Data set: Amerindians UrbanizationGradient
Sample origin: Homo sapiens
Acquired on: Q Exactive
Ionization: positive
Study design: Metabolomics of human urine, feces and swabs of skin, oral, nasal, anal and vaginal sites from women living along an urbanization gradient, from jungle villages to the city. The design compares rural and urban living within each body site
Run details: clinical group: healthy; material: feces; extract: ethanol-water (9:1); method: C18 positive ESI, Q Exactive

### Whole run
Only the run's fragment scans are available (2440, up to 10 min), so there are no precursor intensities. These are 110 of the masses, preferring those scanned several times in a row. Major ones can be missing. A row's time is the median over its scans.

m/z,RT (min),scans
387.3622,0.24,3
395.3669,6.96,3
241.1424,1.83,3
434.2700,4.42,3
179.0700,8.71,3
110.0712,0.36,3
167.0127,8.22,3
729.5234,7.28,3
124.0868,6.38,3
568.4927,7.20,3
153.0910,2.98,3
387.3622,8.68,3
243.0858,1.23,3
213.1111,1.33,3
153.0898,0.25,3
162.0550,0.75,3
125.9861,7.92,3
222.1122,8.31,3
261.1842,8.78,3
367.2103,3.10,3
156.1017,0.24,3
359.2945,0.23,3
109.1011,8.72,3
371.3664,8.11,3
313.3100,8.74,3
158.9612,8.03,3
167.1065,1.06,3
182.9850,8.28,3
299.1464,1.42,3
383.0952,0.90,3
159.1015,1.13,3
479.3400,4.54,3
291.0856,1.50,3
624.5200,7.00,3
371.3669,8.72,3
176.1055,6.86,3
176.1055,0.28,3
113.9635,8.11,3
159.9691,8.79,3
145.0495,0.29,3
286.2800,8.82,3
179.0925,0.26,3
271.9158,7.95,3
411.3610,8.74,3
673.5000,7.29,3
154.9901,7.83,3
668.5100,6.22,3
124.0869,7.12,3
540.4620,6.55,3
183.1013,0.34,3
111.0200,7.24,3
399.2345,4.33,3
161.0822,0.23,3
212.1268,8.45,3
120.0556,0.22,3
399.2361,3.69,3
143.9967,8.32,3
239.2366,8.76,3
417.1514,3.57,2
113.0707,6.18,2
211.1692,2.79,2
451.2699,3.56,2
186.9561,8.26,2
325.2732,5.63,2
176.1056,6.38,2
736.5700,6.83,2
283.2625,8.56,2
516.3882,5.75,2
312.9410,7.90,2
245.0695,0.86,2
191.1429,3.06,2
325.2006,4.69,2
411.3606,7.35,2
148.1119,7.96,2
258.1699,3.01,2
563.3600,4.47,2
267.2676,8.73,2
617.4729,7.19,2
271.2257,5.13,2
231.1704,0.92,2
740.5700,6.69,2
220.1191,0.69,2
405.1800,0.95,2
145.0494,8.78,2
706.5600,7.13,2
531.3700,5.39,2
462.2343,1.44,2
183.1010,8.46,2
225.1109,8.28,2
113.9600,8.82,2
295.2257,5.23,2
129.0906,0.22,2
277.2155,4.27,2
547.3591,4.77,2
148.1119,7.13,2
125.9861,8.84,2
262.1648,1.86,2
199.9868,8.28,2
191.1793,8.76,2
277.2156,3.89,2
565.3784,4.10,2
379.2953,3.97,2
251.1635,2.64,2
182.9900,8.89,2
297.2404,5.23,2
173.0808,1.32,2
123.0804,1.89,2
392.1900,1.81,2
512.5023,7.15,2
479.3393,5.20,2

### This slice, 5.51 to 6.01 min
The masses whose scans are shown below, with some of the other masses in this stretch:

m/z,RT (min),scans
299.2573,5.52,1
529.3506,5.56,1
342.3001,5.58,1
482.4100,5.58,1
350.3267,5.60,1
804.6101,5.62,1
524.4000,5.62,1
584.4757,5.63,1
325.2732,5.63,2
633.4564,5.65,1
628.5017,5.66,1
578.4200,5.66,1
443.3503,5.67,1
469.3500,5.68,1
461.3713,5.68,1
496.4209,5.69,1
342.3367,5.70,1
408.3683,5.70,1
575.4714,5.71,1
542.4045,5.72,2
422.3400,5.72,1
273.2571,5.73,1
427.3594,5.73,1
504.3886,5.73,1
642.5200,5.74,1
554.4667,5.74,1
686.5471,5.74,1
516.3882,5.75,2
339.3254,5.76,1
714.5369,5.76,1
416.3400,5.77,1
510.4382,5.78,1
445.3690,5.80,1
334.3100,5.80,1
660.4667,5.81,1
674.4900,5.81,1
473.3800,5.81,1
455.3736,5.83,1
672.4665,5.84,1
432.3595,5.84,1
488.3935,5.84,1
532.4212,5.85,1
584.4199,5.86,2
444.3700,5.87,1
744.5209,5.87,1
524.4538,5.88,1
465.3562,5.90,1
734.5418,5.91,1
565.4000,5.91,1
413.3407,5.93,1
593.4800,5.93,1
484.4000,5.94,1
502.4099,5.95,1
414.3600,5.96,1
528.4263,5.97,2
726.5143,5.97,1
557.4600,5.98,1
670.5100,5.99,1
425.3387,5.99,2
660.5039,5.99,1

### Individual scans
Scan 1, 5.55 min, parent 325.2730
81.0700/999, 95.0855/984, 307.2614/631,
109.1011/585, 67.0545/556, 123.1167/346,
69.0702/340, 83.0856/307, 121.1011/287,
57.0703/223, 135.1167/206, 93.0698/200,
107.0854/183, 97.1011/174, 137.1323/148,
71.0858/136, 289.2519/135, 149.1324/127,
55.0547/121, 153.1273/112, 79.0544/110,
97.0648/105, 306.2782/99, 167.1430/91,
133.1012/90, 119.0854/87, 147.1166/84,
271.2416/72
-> Ion formula C20H37O3+; adduct and structure open.
Peaks: 55.0547 C4H7+; 57.0703 C4H9+; 67.0545 C5H7+; 69.0702 C5H9+; 71.0858 C5H11+; 79.0544 C6H7+; 81.0700 C6H9+; 83.0856 C6H11+; 93.0698 C7H9+; 95.0855 C7H11+; 97.0648 C6H9O+; 97.1011 C7H13+; 107.0854 C8H11+; 109.1011 C8H13+; 119.0854 C9H11+; 123.1167 C9H15+; 137.1323 C10H17+; 147.1166 C11H15+; 149.1324 C11H17+; 153.1273 C10H17O+; 167.1430 C11H19O+; 271.2416 C20H31+ (3 H2O lost); 289.2519 C20H33O+ (2 H2O lost)

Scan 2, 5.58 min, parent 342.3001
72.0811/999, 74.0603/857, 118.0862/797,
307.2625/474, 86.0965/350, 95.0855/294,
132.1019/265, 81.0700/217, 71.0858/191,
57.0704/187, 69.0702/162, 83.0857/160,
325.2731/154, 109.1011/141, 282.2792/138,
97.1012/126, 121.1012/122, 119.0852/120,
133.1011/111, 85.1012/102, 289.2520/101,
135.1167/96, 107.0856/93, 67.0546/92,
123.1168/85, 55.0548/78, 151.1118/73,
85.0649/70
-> [M+H]+ of C20H39NO3; a weak lead is 2-(pentadecanoylamino)pentanoic acid, CCCCCCCCCCCCCCC(=O)NC(CCC)C(=O)O or something close to it.
Peaks: 55.0548 C4H7+; 57.0704 C4H9+; 67.0546 C5H7+; 69.0702 C5H9+; 71.0858 C5H11+; 72.0811 C4H10N+; 74.0603 C3H8NO+; 81.0700 C6H9+; 83.0857 C6H11+; 85.0649 C5H9O+; 85.1012 C6H13+; 86.0965 C5H12N+; 95.0855 C7H11+; 97.1012 C7H13+; 107.0856 C8H11+; 109.1011 C8H13+; 118.0862 C5H12NO2+; 119.0852 C9H11+; 123.1168 C9H15+; 132.1019 C6H14NO2+; 151.1118 C10H15O+; 282.2792 C18H36NO+ (C2H4O2 lost); 289.2520 C20H33O+ (2 H2O + NH3 lost); 307.2625 C20H35O2+ (H2O + NH3 lost); 325.2731 C20H37O3+ (NH3 lost)

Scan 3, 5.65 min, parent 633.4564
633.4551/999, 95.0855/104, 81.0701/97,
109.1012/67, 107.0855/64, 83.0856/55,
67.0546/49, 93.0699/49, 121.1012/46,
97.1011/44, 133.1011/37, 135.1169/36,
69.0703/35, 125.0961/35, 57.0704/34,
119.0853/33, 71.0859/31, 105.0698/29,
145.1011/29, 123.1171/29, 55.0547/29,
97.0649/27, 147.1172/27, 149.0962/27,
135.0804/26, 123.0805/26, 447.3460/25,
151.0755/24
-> Ion C32H66NaO10+, likely [M+Na]+ of C32H66O10; structure open. This ion alone may not settle the call.
Peaks: 55.0547 C4H7+; 57.0704 C4H9+; 67.0546 C5H7+; 69.0703 C5H9+; 71.0859 C5H11+; 81.0701 C6H9+; 83.0856 C6H11+; 93.0699 C7H9+; 95.0855 C7H11+; 97.0649 C6H9O+; 97.1011 C7H13+; 105.0698 C8H9+; 107.0855 C8H11+; 109.1012 C8H13+; 119.0853 C9H11+; 123.1171 C9H15+; 135.0804 C9H11O+; 145.1011 C11H13+; 147.1172 C11H15+; 149.0962 C10H13O+; 151.0755 C9H11O2+; 633.4551 C32H66NaO10+ (precursor)

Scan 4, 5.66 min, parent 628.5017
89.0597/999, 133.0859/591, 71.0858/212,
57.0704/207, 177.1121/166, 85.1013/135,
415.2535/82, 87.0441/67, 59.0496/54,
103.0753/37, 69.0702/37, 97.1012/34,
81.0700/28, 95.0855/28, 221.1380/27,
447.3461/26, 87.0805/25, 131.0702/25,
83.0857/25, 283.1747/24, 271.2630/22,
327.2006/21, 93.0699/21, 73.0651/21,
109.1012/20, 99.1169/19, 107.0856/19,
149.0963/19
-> Elutes with scan 3, and the two masses fit one molecule, C32H66O10, as [M+Na]+ there and [M+NH4]+ here. The ion is then C32H70NO10+.
Peaks: 57.0704 C4H9+; 69.0702 C5H9+; 71.0858 C5H11+; 73.0651 C4H9O+; 83.0857 C6H11+; 85.1013 C6H13+; 87.0441 C4H7O2+; 89.0597 C4H9O2+; 97.1012 C7H13+; 99.1169 C7H15+; 131.0702 C6H11O3+; 177.1121 C8H17O4+; 221.1380 C10H21O5+; 283.1747 C12H27O7+; 327.2006 C14H31O8+; 415.2535 C18H39O10+

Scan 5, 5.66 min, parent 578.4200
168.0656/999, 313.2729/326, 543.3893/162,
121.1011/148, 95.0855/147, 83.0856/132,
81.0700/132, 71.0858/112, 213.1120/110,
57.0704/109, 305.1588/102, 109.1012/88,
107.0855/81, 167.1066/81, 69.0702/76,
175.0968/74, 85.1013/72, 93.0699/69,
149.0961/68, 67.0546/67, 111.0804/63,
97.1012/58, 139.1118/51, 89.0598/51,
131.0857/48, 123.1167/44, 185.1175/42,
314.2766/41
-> Best ion formula, uncertain: C28H61NNaO9+. This ion alone may not settle the call.
Peaks: 57.0704 C4H9+; 67.0546 C5H7+; 69.0702 C5H9+; 71.0858 C5H11+; 81.0700 C6H9+; 83.0856 C6H11+; 85.1013 C6H13+; 89.0598 C4H9O2+; 93.0699 C7H9+; 95.0855 C7H11+; 97.1012 C7H13+; 107.0855 C8H11+; 109.1012 C8H13+; 111.0804 C7H11O+; 123.1167 C9H15+; 131.0857 C10H11+; 139.1118 C9H15O+; 149.0961 C10H13O+; 167.1066 C10H15O2+; 168.0656 C8H10NO3+; 175.0968 C8H15O4+; 185.1175 C10H17O3+; 213.1120 C11H17O4+; 305.1588 C14H25O7+; 313.2729 C19H37O3+

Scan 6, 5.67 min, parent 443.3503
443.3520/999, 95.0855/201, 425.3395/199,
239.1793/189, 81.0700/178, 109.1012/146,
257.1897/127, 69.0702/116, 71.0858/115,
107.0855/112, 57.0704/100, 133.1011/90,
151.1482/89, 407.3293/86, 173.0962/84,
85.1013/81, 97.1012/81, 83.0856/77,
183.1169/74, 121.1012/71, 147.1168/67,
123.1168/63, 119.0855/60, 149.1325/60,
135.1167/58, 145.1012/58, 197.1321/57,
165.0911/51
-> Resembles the [M+H-H2O]+ spectrum of cholestan-6-oxo-3,5-diol (LMST01010126) (CC(C)CCCC(C)C1CCC2C3CC(=O)C4(O)CC(O)CCC4(C)C3CCC12C, m/z 401.3414); the precursor differs by +C2H2O. Ion formula C29H47O3+. The scaffold is a hypothesis.
Peaks: 57.0704 C4H9+; 69.0702 C5H9+; 71.0858 C5H11+; 81.0700 C6H9+; 83.0856 C6H11+; 95.0855 C7H11+; 97.1012 C7H13+; 107.0855 C8H11+; 109.1012 C8H13+; 119.0855 C9H11+; 123.1168 C9H15+; 145.1012 C11H13+; 147.1168 C11H15+; 149.1325 C11H17+; 173.0962 C12H13O+; 257.1897 C18H25O+; 407.3293 C29H43O+ (2 H2O lost); 425.3395 C29H45O2+ (H2O lost); 443.3520 C29H47O3+ (precursor)

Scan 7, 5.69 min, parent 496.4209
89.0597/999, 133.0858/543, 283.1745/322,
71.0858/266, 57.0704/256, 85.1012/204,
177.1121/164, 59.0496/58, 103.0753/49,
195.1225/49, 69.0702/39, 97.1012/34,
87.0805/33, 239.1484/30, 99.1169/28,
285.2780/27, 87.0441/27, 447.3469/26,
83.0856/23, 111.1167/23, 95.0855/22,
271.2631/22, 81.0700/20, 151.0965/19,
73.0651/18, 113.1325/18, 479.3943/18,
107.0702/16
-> Ion C26H58NO7+, likely [M+NH4]+ of C26H54O7; structure open.
Chance of each structure for C26H54O7 [M+NH4]+: 57% 3,6,9,12,15,18-Hexaoxadotriacontan-1-ol, CCCCCCCCCCCCCCOCCOCCOCCOCCOCCOCCO; 43% none of these
Peaks: 57.0704 C4H9+; 59.0496 C3H7O+; 71.0858 C5H11+; 85.1012 C6H13+; 103.0753 C5H11O2+; 195.1225 C8H19O5+; 283.1745 C12H27O7+

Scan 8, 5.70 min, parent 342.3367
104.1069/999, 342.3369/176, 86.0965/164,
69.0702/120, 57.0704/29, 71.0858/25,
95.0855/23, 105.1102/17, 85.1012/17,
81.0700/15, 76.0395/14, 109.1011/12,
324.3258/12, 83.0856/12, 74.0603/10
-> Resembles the [M+H]+ spectrum of Palmitoylethanolamide (CCCCCCCCCCCCCCCC(=O)NCCO, m/z 300.2897); the precursor differs by +C3H6. So [M+H]+ of C21H43NO2. Most simply C3H6 more (longer chain), position undetermined. The scaffold is a hypothesis.
Peaks: 57.0704 C4H9+; 69.0702 C5H9+; 71.0858 C5H11+; 81.0700 C6H9+; 83.0856 C6H11+; 85.1012 C6H13+; 86.0965 C5H12N+; 95.0855 C7H11+; 104.1069 C5H14NO+; 109.1011 C8H13+; 324.3258 C21H42NO+ (H2O lost); 342.3369 C21H44NO2+ (precursor)

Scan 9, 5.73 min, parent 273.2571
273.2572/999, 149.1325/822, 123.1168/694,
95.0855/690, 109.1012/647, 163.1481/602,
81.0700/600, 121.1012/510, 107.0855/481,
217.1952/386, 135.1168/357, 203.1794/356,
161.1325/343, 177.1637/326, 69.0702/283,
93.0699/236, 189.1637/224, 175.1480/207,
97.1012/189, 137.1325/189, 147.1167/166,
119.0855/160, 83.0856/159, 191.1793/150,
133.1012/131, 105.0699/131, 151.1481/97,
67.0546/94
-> Ion formula C20H33+; adduct and structure open.
Peaks: 67.0546 C5H7+; 69.0702 C5H9+; 81.0700 C6H9+; 83.0856 C6H11+; 93.0699 C7H9+; 95.0855 C7H11+; 97.1012 C7H13+; 105.0699 C8H9+; 107.0855 C8H11+; 109.1012 C8H13+; 119.0855 C9H11+; 123.1168 C9H15+; 137.1325 C10H17+; 147.1167 C11H15+; 149.1325 C11H17+; 151.1481 C11H19+; 161.1325 C12H17+; 163.1481 C12H19+; 175.1480 C13H19+ (C7H14 lost); 177.1637 C13H21+ (C7H12 lost); 189.1637 C14H21+ (C6H12 lost); 191.1793 C14H23+ (C6H10 lost); 203.1794 C15H23+ (C5H10 lost); 217.1952 C16H25+ (C4H8 lost); 273.2572 C20H33+ (precursor)

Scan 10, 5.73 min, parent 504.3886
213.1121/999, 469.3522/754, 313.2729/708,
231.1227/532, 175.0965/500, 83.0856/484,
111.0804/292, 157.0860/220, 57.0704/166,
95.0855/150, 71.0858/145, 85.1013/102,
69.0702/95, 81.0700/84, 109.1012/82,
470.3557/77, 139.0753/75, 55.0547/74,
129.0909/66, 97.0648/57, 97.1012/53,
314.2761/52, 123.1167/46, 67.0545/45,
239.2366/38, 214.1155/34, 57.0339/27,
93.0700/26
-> Ion C27H54NO7+, likely [M+NH4]+ of C27H50O7; structure open.
Peaks: 55.0547 C4H7+; 57.0704 C4H9+; 67.0545 C5H7+; 69.0702 C5H9+; 71.0858 C5H11+; 81.0700 C6H9+; 83.0856 C6H11+; 85.1013 C6H13+; 95.0855 C7H11+; 97.0648 C6H9O+; 97.1012 C7H13+; 109.1012 C8H13+; 111.0804 C7H11O+; 123.1167 C9H15+; 129.0909 C7H13O2+; 139.0753 C8H11O2+; 157.0860 C8H13O3+; 175.0965 C8H15O4+; 213.1121 C11H17O4+; 231.1227 C11H19O5+; 313.2729 C19H37O3+; 469.3522 C27H49O6+ (H2O + NH3 lost)

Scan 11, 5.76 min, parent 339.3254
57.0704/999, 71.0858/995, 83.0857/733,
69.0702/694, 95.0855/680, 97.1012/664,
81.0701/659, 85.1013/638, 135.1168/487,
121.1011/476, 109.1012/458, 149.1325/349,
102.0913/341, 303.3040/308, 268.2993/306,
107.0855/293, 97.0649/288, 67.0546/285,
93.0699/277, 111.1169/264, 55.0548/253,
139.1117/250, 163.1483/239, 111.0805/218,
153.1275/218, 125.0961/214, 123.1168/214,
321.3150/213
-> FA 22:1, C22H42O2, [M+H]+ (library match).
Peaks: 55.0548 C4H7+; 57.0704 C4H9+; 67.0546 C5H7+; 69.0702 C5H9+; 71.0858 C5H11+; 81.0701 C6H9+; 83.0857 C6H11+; 85.1013 C6H13+; 93.0699 C7H9+; 95.0855 C7H11+; 97.0649 C6H9O+; 97.1012 C7H13+; 107.0855 C8H11+; 109.1012 C8H13+; 111.0805 C7H11O+; 111.1169 C8H15+; 123.1168 C9H15+; 139.1117 C9H15O+; 149.1325 C11H17+; 163.1483 C12H19+

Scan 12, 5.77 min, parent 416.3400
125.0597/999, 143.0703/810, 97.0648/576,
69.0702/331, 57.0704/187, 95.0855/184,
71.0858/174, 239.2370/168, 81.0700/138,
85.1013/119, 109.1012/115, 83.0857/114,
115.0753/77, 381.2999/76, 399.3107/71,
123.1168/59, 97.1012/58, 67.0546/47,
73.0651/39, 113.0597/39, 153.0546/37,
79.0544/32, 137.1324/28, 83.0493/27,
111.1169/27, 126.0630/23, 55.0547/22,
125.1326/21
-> Low-mass fragments fit 143.0703 C7H11O3+, 125.0597 C7H9O2+, 123.1168 C9H15+, 115.0753 C6H11O2+, 109.1012 C8H13+, 97.1012 C7H13+, 97.0648 C6H9O+, 95.0855 C7H11+, 85.1013 C6H13+, 83.0857 C6H11+, 81.0700 C6H9+, 71.0858 C5H11+, 69.0702 C5H9+, 57.0704 C4H9+.

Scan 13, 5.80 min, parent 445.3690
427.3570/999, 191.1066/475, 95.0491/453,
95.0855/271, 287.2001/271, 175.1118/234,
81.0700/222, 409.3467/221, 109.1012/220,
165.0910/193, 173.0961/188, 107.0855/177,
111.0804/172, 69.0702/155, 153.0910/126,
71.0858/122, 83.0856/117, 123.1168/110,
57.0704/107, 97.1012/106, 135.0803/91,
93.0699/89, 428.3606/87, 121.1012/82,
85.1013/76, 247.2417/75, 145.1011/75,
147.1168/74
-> Ion C29H49O3+, likely [M+H]+ of C29H48O3; structure open.
Peaks: 57.0704 C4H9+; 69.0702 C5H9+; 71.0858 C5H11+; 81.0700 C6H9+; 83.0856 C6H11+; 85.1013 C6H13+; 93.0699 C7H9+; 95.0491 C6H7O+; 95.0855 C7H11+; 97.1012 C7H13+; 107.0855 C8H11+; 109.1012 C8H13+; 111.0804 C7H11O+; 123.1168 C9H15+; 135.0803 C9H11O+; 145.1011 C11H13+; 147.1168 C11H15+; 153.0910 C9H13O2+; 165.0910 C10H13O2+; 173.0961 C12H13O+; 175.1118 C12H15O+; 191.1066 C12H15O2+; 247.2417 C18H31+; 287.2001 C19H27O2+; 409.3467 C29H45O+ (2 H2O lost); 427.3570 C29H47O2+ (H2O lost)

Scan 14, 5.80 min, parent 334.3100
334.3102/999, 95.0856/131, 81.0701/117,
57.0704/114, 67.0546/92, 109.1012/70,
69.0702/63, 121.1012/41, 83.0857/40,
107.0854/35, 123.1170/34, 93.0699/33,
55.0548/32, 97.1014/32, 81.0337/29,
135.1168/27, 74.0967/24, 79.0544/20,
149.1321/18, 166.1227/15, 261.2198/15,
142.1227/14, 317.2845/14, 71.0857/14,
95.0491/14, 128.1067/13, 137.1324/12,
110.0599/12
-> Ion formula C22H40NO+; adduct and structure open. Class: Fatty Acyls.
Peaks: 55.0548 C4H7+; 57.0704 C4H9+; 67.0546 C5H7+; 69.0702 C5H9+; 71.0857 C5H11+; 74.0967 C4H12N+; 79.0544 C6H7+; 81.0337 C5H5O+; 81.0701 C6H9+; 83.0857 C6H11+; 93.0699 C7H9+; 95.0491 C6H7O+; 95.0856 C7H11+; 97.1014 C7H13+; 107.0854 C8H11+; 109.1012 C8H13+; 110.0599 C6H8NO+; 123.1170 C9H15+; 128.1067 C7H14NO+; 137.1324 C10H17+; 142.1227 C8H16NO+; 149.1321 C11H17+; 166.1227 C10H16NO+; 317.2845 C22H37O+ (NH3 lost); 334.3102 C22H40NO+ (precursor)

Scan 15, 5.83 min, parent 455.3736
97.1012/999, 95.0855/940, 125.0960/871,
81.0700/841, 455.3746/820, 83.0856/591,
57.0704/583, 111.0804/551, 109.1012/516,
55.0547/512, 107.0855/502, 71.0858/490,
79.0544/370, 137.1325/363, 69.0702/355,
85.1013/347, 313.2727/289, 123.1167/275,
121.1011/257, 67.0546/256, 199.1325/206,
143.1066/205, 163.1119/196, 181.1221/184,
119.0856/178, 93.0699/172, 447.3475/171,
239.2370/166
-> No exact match. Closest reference: MG 24:1 ([M+H]+ 441.3938), shifted by +13.9793 (+O -H2). Likely C27H50O5, observed as [M+H]+. Most simply CH2 oxidized to a carbonyl, position undetermined. Treat the relationship as a lead only.
Peaks: 55.0547 C4H7+; 57.0704 C4H9+; 67.0546 C5H7+; 69.0702 C5H9+; 71.0858 C5H11+; 79.0544 C6H7+; 81.0700 C6H9+; 83.0856 C6H11+; 85.1013 C6H13+; 93.0699 C7H9+; 95.0855 C7H11+; 97.1012 C7H13+; 107.0855 C8H11+; 109.1012 C8H13+; 111.0804 C7H11O+; 119.0856 C9H11+; 123.1167 C9H15+; 137.1325 C10H17+; 163.1119 C11H15O+; 455.3746 C27H51O5+ (precursor)

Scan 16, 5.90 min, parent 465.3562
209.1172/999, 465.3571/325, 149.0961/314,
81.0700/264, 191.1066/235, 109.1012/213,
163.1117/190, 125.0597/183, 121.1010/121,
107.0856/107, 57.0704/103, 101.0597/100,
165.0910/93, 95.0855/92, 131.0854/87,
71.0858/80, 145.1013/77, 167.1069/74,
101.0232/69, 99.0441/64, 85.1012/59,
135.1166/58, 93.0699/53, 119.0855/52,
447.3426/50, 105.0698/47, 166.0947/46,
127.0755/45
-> Best ion formula, uncertain: C28H49O5+. May be an in-source fragment.
Peaks: 57.0704 C4H9+; 71.0858 C5H11+; 81.0700 C6H9+; 85.1012 C6H13+; 93.0699 C7H9+; 95.0855 C7H11+; 99.0441 C5H7O2+; 101.0232 C4H5O3+; 101.0597 C5H9O2+; 105.0698 C8H9+; 107.0856 C8H11+; 109.1012 C8H13+; 119.0855 C9H11+; 125.0597 C7H9O2+; 127.0755 C7H11O2+; 131.0854 C10H11+; 145.1013 C11H13+; 149.0961 C10H13O+; 163.1117 C11H15O+; 165.0910 C10H13O2+; 167.1069 C10H15O2+; 191.1066 C12H15O2+; 209.1172 C12H17O3+; 465.3571 C28H49O5+ (precursor)

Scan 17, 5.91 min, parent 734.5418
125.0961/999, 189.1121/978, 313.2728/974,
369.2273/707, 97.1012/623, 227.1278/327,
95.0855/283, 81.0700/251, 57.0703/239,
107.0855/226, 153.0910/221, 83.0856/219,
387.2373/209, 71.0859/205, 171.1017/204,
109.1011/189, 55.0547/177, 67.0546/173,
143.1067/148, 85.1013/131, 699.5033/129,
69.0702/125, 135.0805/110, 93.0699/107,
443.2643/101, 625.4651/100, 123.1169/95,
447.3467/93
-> Precursor loses H2O + NH3 to 699.5033. Formula candidates: C39H76NO11+ 0.74. If C39H76NO11+: assigned product ions: 699.5033 C39H71O10+, 625.4651 C36H65O8+, 387.2373 C20H35O7+, 369.2273 C20H33O6+, 313.2728 C19H37O3+, 227.1278 C12H19O4+, 189.1121 C9H17O4+, 171.1017 C9H15O3+, 153.0910 C9H13O2+, 143.1067 C8H15O2+, 135.0805 C9H11O+, 123.1169 C9H15+, 109.1011 C8H13+, 107.0855 C8H11+, 97.1012 C7H13+, 95.0855 C7H11+, 93.0699 C7H9+, 85.1013 C6H13+, 83.0856 C6H11+, 81.0700 C6H9+, 71.0859 C5H11+, 69.0702 C5H9+, 67.0546 C5H7+, 57.0703 C4H9+, 55.0547 C4H7+.

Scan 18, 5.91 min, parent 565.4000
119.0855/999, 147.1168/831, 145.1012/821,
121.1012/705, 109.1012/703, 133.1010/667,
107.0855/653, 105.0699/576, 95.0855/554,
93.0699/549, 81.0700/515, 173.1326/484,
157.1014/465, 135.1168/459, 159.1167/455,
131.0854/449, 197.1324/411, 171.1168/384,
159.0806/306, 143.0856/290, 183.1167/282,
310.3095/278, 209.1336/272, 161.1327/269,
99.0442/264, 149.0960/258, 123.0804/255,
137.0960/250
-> Ion C40H53O2+, likely [M+H]+ of C40H52O2; structure open.
Chance of each structure for C40H52O2 [M+H]+: 16% CC(C#CC1=C(C)CC(O)CC1(C)C)=CC=CC(C)=CC=CC=C(C)C=CC=C(C)C#CC1C(C)=CC(O)CC1(C)C; 84% none of these
Peaks: 81.0700 C6H9+; 93.0699 C7H9+; 95.0855 C7H11+; 99.0442 C5H7O2+; 105.0699 C8H9+; 107.0855 C8H11+; 109.1012 C8H13+; 119.0855 C9H11+; 131.0854 C10H11+; 137.0960 C9H13O+; 143.0856 C11H11+; 145.1012 C11H13+; 147.1168 C11H15+; 149.0960 C10H13O+; 157.1014 C12H13+; 159.0806 C11H11O+; 159.1167 C12H15+; 161.1327 C12H17+; 171.1168 C13H15+; 173.1326 C13H17+; 183.1167 C14H15+; 197.1324 C15H17+; 209.1336 C16H17+

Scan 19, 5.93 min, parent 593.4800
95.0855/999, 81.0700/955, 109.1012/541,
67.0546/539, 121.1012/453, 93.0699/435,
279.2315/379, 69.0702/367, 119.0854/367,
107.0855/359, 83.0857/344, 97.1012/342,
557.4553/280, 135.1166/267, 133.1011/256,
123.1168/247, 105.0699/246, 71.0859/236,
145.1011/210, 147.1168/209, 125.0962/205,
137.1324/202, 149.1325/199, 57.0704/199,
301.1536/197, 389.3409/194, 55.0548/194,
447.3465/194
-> Ion formula C36H65O6+; adduct and structure open.
Peaks: 55.0548 C4H7+; 57.0704 C4H9+; 67.0546 C5H7+; 69.0702 C5H9+; 71.0859 C5H11+; 81.0700 C6H9+; 83.0857 C6H11+; 93.0699 C7H9+; 95.0855 C7H11+; 97.1012 C7H13+; 105.0699 C8H9+; 107.0855 C8H11+; 109.1012 C8H13+; 119.0854 C9H11+; 123.1168 C9H15+; 137.1324 C10H17+; 145.1011 C11H13+; 147.1168 C11H15+; 149.1325 C11H17+; 279.2315 C18H31O2+; 389.3409 C26H45O2+; 447.3465 C28H47O4+; 557.4553 C36H61O4+ (2 H2O lost)

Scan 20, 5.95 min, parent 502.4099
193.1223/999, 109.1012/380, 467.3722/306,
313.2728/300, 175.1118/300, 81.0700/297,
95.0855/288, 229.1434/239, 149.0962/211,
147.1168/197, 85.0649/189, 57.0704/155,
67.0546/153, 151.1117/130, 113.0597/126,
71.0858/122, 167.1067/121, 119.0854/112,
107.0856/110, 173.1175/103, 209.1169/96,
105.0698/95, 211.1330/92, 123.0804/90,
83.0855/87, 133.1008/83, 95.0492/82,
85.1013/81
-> Ion C28H56NO6+, likely [M+NH4]+ of C28H52O6; structure open.
Peaks: 57.0704 C4H9+; 67.0546 C5H7+; 71.0858 C5H11+; 81.0700 C6H9+; 83.0855 C6H11+; 85.0649 C5H9O+; 85.1013 C6H13+; 95.0492 C6H7O+; 95.0855 C7H11+; 105.0698 C8H9+; 107.0856 C8H11+; 109.1012 C8H13+; 113.0597 C6H9O2+; 119.0854 C9H11+; 147.1168 C11H15+; 149.0962 C10H13O+; 151.1117 C10H15O+; 167.1067 C10H15O2+; 173.1175 C9H17O3+; 175.1118 C12H15O+; 193.1223 C12H17O2+; 209.1169 C12H17O3+; 211.1330 C12H19O3+; 229.1434 C12H21O4+; 313.2728 C19H37O3+; 467.3722 C28H51O5+ (H2O + NH3 lost)

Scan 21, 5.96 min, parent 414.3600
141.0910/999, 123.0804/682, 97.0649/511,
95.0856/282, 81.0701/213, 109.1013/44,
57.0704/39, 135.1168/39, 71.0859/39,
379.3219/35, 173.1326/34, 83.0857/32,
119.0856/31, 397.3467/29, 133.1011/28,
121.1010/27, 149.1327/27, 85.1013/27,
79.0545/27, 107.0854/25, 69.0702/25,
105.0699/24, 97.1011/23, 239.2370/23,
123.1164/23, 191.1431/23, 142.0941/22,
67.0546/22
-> Ion C24H48NO4+, likely [M+NH4]+ of C24H44O4; structure open.
Peaks: 81.0701 C6H9+; 95.0856 C7H11+; 97.0649 C6H9O+; 109.1013 C8H13+; 141.0910 C8H13O2+

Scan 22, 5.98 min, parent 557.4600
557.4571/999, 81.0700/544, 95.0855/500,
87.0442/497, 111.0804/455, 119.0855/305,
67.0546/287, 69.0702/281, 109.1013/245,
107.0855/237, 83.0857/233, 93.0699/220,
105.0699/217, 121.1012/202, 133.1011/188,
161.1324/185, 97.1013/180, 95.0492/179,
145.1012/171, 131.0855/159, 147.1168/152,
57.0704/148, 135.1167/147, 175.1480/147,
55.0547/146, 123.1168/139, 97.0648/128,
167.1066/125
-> Precursor ion composition C33H65O4S+; no structure assigned.
Peaks: 55.0547 C4H7+; 57.0704 C4H9+; 67.0546 C5H7+; 69.0702 C5H9+; 81.0700 C6H9+; 83.0857 C6H11+; 87.0442 C4H7O2+; 93.0699 C7H9+; 95.0492 C6H7O+; 95.0855 C7H11+; 97.0648 C6H9O+; 97.1013 C7H13+; 105.0699 C8H9+; 107.0855 C8H11+; 109.1013 C8H13+; 111.0804 C7H11O+; 119.0855 C9H11+; 123.1168 C9H15+; 131.0855 C10H11+; 145.1012 C11H13+; 147.1168 C11H15+; 161.1324 C12H17+; 167.1066 C10H15O2+; 175.1480 C13H19+; 557.4571 C33H65O4S+ (precursor)

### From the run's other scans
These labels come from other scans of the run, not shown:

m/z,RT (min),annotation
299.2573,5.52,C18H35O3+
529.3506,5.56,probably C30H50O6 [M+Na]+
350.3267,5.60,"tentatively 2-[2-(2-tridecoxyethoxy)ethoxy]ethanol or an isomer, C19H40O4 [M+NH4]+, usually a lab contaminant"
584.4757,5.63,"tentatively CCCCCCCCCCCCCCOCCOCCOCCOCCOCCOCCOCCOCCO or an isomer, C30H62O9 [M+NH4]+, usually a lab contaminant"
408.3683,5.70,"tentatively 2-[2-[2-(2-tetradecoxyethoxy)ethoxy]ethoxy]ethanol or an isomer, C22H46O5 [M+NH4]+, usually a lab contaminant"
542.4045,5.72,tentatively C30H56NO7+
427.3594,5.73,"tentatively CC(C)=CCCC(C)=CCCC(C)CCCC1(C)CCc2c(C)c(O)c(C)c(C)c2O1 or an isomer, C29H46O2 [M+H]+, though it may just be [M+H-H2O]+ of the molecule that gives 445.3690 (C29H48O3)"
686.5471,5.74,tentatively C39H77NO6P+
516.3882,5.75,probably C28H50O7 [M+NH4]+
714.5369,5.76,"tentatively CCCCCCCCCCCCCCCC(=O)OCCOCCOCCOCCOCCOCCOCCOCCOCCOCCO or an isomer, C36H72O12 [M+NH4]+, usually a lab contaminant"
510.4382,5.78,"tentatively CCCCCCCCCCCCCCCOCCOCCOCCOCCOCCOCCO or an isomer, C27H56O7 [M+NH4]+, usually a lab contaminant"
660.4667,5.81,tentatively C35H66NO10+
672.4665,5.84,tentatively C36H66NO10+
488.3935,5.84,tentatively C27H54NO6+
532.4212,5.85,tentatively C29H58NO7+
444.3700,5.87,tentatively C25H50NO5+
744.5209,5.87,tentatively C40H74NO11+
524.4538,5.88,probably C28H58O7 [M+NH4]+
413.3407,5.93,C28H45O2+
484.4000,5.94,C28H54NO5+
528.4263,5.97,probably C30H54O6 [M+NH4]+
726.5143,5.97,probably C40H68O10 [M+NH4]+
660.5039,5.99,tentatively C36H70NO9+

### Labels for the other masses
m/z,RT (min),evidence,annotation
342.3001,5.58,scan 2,"tentatively 2-(pentadecanoylamino)pentanoic acid or an isomer, C20H39NO3 [M+H]+"
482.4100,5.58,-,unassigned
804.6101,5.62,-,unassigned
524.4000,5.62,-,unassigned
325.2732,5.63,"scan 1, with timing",probably [M+H-NH3]+ of the molecule that gives 342.3001 (tentatively 2-(pentadecanoylamino)pentanoic acid or an isomer)
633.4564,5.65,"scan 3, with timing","probably [M+Na]+ of the molecule that gives 628.5017 (C32H66O10), in a PEG-type series, so probably a contaminant"
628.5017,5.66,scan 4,"probably C32H66O10 [M+NH4]+, in a PEG-type series, so probably a contaminant"
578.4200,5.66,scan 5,tentatively C28H61NNaO9+
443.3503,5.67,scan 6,C29H47O3+
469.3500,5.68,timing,probably [M+H-H2O]+ of the molecule that gives 504.3886 (C27H50O7)
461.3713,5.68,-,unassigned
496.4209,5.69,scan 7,"probably C26H54O7 [M+NH4]+, in a PEG-type series, so probably a contaminant"
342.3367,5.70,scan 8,probably C21H43NO2 [M+H]+
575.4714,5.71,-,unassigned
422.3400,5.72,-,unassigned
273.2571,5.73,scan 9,C20H33+
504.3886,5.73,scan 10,probably C27H50O7 [M+NH4]+
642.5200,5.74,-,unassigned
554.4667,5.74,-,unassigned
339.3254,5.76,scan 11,"putatively FA 22:1, C22H42O2 [M+H]+"
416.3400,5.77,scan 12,unassigned
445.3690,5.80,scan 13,probably C29H48O3 [M+H]+
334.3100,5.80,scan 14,C22H40NO+
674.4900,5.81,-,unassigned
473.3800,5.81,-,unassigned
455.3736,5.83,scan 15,probably C27H50O5 [M+H]+
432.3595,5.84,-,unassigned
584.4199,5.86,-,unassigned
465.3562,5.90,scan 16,tentatively C28H49O5+
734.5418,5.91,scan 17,unassigned
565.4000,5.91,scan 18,probably C40H52O2 [M+H]+
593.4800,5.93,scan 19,C36H65O6+
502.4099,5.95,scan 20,probably C28H52O6 [M+NH4]+
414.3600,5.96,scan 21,probably C24H44O4 [M+NH4]+
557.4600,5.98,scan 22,C33H65O4S+
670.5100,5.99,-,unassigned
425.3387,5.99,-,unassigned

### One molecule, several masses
- At 5.58 min, 2 masses probably come from one molecule, tentatively 2-(pentadecanoylamino)pentanoic acid or an isomer (C20H39NO3): 342.3001 [M+H]+ and 325.2732 [M+H-NH3]+.
- At 5.66 min, 2 masses probably come from one molecule, C32H66O10, in a PEG-type series, so probably a contaminant: 628.5017 [M+NH4]+ and 633.4564 [M+Na]+.
- At 5.73 min, 2 masses probably come from one molecule, C27H50O7: 504.3886 [M+NH4]+ and 469.3500 [M+H-H2O]+.